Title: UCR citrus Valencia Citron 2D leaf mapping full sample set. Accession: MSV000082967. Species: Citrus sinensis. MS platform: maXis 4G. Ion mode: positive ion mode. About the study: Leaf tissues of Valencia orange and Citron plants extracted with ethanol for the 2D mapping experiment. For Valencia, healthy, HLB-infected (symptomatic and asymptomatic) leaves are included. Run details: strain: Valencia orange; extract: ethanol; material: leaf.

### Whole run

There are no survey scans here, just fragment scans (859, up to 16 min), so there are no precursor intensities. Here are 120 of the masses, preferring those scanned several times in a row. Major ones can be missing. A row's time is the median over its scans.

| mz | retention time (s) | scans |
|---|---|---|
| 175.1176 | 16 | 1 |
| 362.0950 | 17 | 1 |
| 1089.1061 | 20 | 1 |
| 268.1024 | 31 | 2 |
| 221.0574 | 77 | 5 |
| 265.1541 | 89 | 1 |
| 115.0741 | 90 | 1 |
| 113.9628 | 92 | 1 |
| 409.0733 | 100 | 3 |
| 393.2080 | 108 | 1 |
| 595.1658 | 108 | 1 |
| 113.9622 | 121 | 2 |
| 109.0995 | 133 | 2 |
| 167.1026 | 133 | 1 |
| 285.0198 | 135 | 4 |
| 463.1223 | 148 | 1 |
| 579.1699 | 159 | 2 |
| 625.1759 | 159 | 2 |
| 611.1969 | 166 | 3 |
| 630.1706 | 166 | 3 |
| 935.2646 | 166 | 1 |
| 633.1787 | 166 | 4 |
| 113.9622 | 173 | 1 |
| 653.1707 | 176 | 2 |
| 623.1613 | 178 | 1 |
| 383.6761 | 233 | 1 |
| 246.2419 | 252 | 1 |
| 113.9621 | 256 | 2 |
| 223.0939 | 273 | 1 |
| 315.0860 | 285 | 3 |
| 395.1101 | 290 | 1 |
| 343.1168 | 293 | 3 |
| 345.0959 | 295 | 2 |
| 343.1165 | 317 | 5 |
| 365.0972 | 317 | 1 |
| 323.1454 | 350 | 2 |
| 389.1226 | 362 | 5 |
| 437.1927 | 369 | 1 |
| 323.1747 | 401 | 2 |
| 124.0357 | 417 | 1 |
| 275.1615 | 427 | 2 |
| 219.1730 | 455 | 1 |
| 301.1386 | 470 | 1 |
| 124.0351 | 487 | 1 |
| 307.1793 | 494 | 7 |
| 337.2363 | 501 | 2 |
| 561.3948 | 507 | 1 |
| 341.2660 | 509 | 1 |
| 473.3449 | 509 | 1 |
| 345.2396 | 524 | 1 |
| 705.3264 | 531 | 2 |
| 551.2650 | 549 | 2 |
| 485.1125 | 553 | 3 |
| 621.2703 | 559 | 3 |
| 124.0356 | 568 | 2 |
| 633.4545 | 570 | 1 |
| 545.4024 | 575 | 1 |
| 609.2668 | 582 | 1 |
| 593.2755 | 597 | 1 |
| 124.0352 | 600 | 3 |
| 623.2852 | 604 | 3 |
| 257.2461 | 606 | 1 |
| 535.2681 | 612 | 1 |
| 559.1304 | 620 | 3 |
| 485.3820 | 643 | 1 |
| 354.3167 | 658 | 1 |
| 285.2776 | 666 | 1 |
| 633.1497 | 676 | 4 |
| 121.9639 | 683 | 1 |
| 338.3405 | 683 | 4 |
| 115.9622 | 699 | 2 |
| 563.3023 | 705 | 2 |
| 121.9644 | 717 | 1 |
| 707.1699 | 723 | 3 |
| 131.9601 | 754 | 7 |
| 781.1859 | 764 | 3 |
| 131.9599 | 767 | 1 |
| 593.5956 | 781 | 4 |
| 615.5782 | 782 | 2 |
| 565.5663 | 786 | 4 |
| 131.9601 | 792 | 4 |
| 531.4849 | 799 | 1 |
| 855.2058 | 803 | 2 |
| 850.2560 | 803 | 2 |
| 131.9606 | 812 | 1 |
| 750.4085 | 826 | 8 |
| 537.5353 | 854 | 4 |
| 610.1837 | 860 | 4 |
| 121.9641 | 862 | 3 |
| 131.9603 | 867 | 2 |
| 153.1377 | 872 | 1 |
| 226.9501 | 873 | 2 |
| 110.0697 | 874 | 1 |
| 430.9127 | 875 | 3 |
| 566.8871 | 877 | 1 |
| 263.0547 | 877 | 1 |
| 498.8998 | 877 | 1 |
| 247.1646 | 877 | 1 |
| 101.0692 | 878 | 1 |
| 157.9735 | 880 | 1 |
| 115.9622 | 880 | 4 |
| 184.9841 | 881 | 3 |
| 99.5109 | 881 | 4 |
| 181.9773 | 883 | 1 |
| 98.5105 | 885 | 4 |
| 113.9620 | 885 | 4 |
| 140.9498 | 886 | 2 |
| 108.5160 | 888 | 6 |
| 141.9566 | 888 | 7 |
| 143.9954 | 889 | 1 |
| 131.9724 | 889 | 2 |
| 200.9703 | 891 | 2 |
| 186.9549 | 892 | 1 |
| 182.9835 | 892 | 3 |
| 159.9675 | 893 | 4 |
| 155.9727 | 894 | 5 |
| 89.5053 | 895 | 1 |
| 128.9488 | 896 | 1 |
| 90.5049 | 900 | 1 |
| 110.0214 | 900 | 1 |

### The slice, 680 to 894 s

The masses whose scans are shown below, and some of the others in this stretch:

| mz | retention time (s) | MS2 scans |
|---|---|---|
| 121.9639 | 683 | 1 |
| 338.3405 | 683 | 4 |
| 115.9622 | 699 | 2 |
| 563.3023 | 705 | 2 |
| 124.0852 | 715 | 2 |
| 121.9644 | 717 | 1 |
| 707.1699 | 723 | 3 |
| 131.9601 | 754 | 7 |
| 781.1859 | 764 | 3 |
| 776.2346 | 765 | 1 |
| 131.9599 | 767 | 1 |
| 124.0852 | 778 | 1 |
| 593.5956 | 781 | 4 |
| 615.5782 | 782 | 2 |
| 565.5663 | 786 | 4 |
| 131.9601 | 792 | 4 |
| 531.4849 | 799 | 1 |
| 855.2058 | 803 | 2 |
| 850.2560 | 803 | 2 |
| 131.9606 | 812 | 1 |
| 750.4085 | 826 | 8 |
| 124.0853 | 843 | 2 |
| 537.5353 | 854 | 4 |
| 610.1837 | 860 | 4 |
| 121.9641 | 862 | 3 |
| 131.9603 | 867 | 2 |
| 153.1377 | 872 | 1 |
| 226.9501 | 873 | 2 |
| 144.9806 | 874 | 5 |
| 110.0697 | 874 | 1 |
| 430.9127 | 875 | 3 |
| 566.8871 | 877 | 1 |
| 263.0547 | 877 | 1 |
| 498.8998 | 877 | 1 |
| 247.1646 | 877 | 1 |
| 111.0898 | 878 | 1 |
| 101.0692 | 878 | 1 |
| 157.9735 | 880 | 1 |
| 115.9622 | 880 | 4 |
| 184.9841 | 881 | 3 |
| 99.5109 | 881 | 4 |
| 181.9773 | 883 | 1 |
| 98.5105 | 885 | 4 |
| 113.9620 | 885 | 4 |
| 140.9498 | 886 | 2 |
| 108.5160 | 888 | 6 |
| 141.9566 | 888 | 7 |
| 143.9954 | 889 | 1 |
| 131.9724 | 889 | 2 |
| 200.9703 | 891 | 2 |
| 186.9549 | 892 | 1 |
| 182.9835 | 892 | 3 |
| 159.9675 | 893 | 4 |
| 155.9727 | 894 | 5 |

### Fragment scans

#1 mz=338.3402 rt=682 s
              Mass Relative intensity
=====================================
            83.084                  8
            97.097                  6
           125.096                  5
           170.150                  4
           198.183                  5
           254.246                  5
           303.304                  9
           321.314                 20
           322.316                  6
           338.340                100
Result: Likely the lipid FA 22:1 amide (C22H43NO, [M+H]+). This scan alone may not settle the call.
Peak assignments: 338.340 C22H44NO+ precursor | 321.314 C22H41O+ loss of NH3 | 303.304 C22H39+ loss of H2O + NH3 | 254.246 C16H32NO+ loss of C6H12 | 198.183 C12H24NO+ loss of C10H20 | 125.096 C8H13O+

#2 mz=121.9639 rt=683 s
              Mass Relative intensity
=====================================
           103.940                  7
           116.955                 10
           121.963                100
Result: Likely inorganic or metal-containing ion. This scan alone may not settle the call.

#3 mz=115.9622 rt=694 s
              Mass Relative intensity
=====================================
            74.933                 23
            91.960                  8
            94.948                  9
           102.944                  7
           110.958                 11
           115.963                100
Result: Likely inorganic or metal-containing ion. This scan alone may not settle the call.

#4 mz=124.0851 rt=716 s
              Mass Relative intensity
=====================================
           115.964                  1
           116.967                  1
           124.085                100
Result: Ion formula probably C4H11N3Na+. This scan alone may not settle the call.

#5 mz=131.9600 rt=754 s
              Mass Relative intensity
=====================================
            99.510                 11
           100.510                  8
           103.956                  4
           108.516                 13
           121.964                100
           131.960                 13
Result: Likely inorganic or metal-containing ion.

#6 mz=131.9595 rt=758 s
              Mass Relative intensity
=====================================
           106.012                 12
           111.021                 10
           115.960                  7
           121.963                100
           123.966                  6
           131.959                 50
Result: Likely inorganic or metal-containing ion. This scan alone may not settle the call.

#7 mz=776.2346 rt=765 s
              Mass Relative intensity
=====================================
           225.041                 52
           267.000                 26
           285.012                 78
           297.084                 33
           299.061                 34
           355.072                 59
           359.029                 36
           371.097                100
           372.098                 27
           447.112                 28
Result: Likely siloxane background ion. This scan alone may not settle the call.

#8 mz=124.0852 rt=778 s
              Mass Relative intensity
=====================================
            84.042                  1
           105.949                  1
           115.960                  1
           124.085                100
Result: The ion is C4H11N3Na+. This scan alone may not settle the call.

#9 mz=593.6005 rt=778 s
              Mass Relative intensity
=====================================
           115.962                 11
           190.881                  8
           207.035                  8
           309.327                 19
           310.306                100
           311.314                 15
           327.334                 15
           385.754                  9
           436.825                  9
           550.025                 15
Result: Ion formula probably C38H77N2O2+. Much of the strong signal is not assigned to this ion.

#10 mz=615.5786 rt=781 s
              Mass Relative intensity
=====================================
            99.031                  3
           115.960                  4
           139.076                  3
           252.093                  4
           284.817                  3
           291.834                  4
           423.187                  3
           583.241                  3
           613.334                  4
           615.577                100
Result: Ion formula probably C38H76N2NaO2+. This ion alone may not settle the call.

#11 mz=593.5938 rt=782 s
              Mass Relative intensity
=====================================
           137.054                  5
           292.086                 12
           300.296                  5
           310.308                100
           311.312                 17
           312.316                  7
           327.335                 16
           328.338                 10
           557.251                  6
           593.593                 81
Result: Ion formula probably C38H77N2O2+.
Possible structures for C38H76N2O2 [M+H]+ (probability): CCCCCCCCCCCCCCCCCC(=O)NCCNC(=O)CCCCCCCCCCCCCCCCC, p=0.44 | none of these, p=0.56
Peak assignments: 593.593 C38H77N2O2+ precursor | 327.335 C20H43N2O+ | 310.308 C20H40NO+

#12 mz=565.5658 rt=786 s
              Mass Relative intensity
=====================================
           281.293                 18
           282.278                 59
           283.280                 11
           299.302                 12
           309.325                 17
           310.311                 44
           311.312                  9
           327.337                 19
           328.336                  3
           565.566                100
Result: Likely N-[2-(hexadecanoylamino)ethyl]octadecanamide, CCCCCCCCCCCCCCCCCC(=O)NCCNC(=O)CCCCCCCCCCCCCCC or a close isomer (C36H72N2O2, [M+H]+).
Peak assignments: 565.566 C36H73N2O2+ precursor | 327.337 C20H43N2O+ | 310.311 C20H40NO+ | 309.325 C20H41N2+ | 299.302 C18H39N2O+ | 282.278 C18H36NO+ | 281.293 C18H37N2+

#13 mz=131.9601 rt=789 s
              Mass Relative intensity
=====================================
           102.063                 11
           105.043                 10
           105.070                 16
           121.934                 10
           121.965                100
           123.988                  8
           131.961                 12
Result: Likely inorganic or metal-containing ion. This scan alone may not settle the call.

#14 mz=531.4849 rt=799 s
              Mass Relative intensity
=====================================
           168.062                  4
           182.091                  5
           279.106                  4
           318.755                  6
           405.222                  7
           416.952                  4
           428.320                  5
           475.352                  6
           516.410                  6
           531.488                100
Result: The ion is C32H64N2NaO2+. This ion alone may not settle the call.

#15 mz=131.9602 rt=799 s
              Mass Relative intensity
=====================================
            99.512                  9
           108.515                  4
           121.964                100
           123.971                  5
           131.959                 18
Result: Likely inorganic or metal-containing ion. This scan alone may not settle the call.

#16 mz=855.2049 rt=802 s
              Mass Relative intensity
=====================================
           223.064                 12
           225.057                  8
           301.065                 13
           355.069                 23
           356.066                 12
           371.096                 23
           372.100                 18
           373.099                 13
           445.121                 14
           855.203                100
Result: Ion formula probably C42H40NaO18+. This scan alone may not settle the call.

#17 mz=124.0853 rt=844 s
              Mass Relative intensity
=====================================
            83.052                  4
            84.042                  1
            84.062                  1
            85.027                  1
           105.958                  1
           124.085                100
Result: Ion formula probably C4H11N3Na+. This scan alone may not settle the call.

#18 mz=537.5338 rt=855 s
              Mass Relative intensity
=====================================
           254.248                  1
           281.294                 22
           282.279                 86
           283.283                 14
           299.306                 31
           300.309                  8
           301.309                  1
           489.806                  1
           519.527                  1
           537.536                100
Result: [M+H]+ of C34H68N2O2; a weak lead is N-[2-(hexadecanoylamino)ethyl]hexadecanamide, CCCCCCCCCCCCCCCC(=O)NCCNC(=O)CCCCCCCCCCCCCCC or something close to it. Likely class: Fatty Acyls.
Peak assignments: 537.536 C34H69N2O2+ precursor | 299.306 C18H39N2O+ | 282.279 C18H36NO+ | 281.294 C18H37N2+

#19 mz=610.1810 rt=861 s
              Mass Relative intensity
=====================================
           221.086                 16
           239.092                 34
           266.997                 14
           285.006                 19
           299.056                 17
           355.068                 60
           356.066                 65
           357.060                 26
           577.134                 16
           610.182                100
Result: Likely siloxane background ion. This scan alone may not settle the call.

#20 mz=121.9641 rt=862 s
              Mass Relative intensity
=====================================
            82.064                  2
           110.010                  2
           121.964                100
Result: Likely inorganic or metal-containing ion. This scan alone may not settle the call.

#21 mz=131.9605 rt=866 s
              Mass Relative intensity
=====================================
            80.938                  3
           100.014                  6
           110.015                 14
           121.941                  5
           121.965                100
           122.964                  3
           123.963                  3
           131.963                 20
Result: Likely inorganic or metal-containing ion.

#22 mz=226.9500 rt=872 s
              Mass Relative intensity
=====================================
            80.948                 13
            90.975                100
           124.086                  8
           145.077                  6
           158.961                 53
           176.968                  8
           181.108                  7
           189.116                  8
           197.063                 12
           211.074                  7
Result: Likely salt cluster ion.

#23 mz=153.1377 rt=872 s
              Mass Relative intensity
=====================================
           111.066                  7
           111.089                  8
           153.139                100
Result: The ion is C9H17N2+. This scan alone may not settle the call.

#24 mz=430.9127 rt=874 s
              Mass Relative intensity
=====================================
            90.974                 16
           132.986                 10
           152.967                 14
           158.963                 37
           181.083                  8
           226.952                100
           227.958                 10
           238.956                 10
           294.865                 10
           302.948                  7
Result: Likely salt cluster ion.

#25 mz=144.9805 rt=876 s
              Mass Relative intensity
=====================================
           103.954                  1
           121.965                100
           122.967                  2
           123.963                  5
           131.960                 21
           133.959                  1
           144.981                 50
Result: Likely inorganic or metal-containing ion.

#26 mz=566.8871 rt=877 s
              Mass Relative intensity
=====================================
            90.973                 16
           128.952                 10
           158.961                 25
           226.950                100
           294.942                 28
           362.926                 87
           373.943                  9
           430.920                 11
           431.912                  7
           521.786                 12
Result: Likely salt cluster ion.

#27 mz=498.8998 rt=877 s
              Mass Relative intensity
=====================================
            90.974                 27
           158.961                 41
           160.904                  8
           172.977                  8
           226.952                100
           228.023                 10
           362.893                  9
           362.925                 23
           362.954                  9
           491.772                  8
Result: Likely salt cluster ion.

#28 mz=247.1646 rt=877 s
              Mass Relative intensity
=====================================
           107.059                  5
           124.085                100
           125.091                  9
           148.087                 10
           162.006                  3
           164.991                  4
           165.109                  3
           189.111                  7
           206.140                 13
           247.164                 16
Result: The ion is C12H19N6+. This scan alone may not settle the call. Much of the strong signal is not assigned to this ion.

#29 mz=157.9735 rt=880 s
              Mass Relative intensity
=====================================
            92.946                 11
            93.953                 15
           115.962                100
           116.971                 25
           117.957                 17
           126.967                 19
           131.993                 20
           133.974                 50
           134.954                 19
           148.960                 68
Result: Likely inorganic or metal-containing ion.

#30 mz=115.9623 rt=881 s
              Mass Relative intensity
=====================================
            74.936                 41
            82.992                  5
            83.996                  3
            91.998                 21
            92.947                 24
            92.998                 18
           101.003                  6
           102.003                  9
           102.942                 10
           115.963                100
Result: Likely inorganic or metal-containing ion. This scan alone may not settle the call.

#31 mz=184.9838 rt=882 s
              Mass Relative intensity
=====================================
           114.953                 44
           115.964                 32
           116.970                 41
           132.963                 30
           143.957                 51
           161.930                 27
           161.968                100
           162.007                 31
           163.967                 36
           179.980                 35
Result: Likely inorganic or metal-containing ion.

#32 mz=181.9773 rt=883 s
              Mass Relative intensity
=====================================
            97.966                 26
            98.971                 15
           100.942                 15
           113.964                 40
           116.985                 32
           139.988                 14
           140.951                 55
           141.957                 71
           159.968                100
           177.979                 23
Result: Likely inorganic or metal-containing ion. This scan alone may not settle the call.

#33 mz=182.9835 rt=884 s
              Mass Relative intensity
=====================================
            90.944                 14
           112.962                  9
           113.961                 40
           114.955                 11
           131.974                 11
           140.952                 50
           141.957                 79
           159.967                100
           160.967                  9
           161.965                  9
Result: Likely inorganic or metal-containing ion. This scan alone may not settle the call.

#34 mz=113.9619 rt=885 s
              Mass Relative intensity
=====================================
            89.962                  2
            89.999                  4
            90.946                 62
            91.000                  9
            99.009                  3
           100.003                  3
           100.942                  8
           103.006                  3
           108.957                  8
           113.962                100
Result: Likely inorganic or metal-containing ion. This scan alone may not settle the call.

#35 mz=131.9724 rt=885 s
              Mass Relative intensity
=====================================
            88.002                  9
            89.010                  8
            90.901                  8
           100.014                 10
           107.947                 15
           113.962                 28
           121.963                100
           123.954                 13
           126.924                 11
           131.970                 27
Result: Likely inorganic or metal-containing ion.

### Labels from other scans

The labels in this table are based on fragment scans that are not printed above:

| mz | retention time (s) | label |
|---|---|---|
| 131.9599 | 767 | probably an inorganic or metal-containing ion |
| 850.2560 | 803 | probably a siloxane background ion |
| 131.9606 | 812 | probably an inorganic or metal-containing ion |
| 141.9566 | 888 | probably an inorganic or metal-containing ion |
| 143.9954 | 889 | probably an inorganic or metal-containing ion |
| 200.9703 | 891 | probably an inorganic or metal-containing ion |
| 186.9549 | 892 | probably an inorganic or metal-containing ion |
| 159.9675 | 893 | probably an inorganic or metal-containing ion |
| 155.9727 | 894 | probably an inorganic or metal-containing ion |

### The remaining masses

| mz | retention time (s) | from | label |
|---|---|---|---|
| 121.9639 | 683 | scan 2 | probably an inorganic or metal-containing ion |
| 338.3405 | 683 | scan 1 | likely FA 22:1 amide, C22H43NO [M+H]+, usually a lab contaminant |
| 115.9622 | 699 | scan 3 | probably an inorganic or metal-containing ion |
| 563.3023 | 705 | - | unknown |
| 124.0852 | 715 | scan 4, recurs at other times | tentatively C4H11N3Na+ (perhaps background, or a peak's tail) |
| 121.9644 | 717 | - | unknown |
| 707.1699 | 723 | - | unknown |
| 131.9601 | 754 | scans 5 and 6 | probably an inorganic or metal-containing ion |
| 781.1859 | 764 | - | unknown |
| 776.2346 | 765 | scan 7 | probably a siloxane background ion |
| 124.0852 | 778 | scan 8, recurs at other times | probably C4H11N3Na+ (perhaps background, or a peak's tail) |
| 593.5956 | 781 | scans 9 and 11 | tentatively C38H77N2O2+ (the spectrum may be mixed) |
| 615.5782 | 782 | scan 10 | tentatively C38H76N2NaO2+ |
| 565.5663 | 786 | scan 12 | likely N-[2-(hexadecanoylamino)ethyl]octadecanamide or an isomer, C36H72N2O2 [M+H]+, usually a lab contaminant |
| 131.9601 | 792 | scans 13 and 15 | probably an inorganic or metal-containing ion |
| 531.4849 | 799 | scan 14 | probably C32H64N2NaO2+ |
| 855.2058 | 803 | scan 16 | tentatively C42H40NaO18+ |
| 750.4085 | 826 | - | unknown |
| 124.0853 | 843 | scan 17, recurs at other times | tentatively C4H11N3Na+ (perhaps background, or a peak's tail) |
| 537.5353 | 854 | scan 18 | tentatively N-[2-(hexadecanoylamino)ethyl]hexadecanamide or an isomer, C34H68N2O2 [M+H]+, usually a lab contaminant |
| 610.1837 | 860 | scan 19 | probably a siloxane background ion |
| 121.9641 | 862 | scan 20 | probably an inorganic or metal-containing ion |
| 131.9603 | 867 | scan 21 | probably an inorganic or metal-containing ion |
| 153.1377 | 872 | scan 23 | probably C9H17N2+ |
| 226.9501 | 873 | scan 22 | probably a salt cluster ion |
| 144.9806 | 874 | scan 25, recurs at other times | probably an inorganic or metal-containing ion (perhaps background, or a peak's tail) |
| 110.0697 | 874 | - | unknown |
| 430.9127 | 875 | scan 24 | probably a salt cluster ion |
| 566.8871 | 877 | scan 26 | probably a salt cluster ion |
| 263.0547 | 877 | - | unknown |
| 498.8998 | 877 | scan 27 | probably a salt cluster ion |
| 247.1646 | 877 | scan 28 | probably C12H19N6+ (the spectrum may be mixed) |
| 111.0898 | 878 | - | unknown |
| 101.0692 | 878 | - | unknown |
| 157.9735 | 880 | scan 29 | probably an inorganic or metal-containing ion |
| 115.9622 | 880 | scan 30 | probably an inorganic or metal-containing ion |
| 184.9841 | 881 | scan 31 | probably an inorganic or metal-containing ion |
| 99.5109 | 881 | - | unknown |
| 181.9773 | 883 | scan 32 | probably an inorganic or metal-containing ion |
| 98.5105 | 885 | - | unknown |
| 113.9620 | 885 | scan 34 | probably an inorganic or metal-containing ion |
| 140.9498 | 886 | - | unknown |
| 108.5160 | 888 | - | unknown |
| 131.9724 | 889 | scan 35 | probably an inorganic or metal-containing ion |
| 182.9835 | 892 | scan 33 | probably an inorganic or metal-containing ion |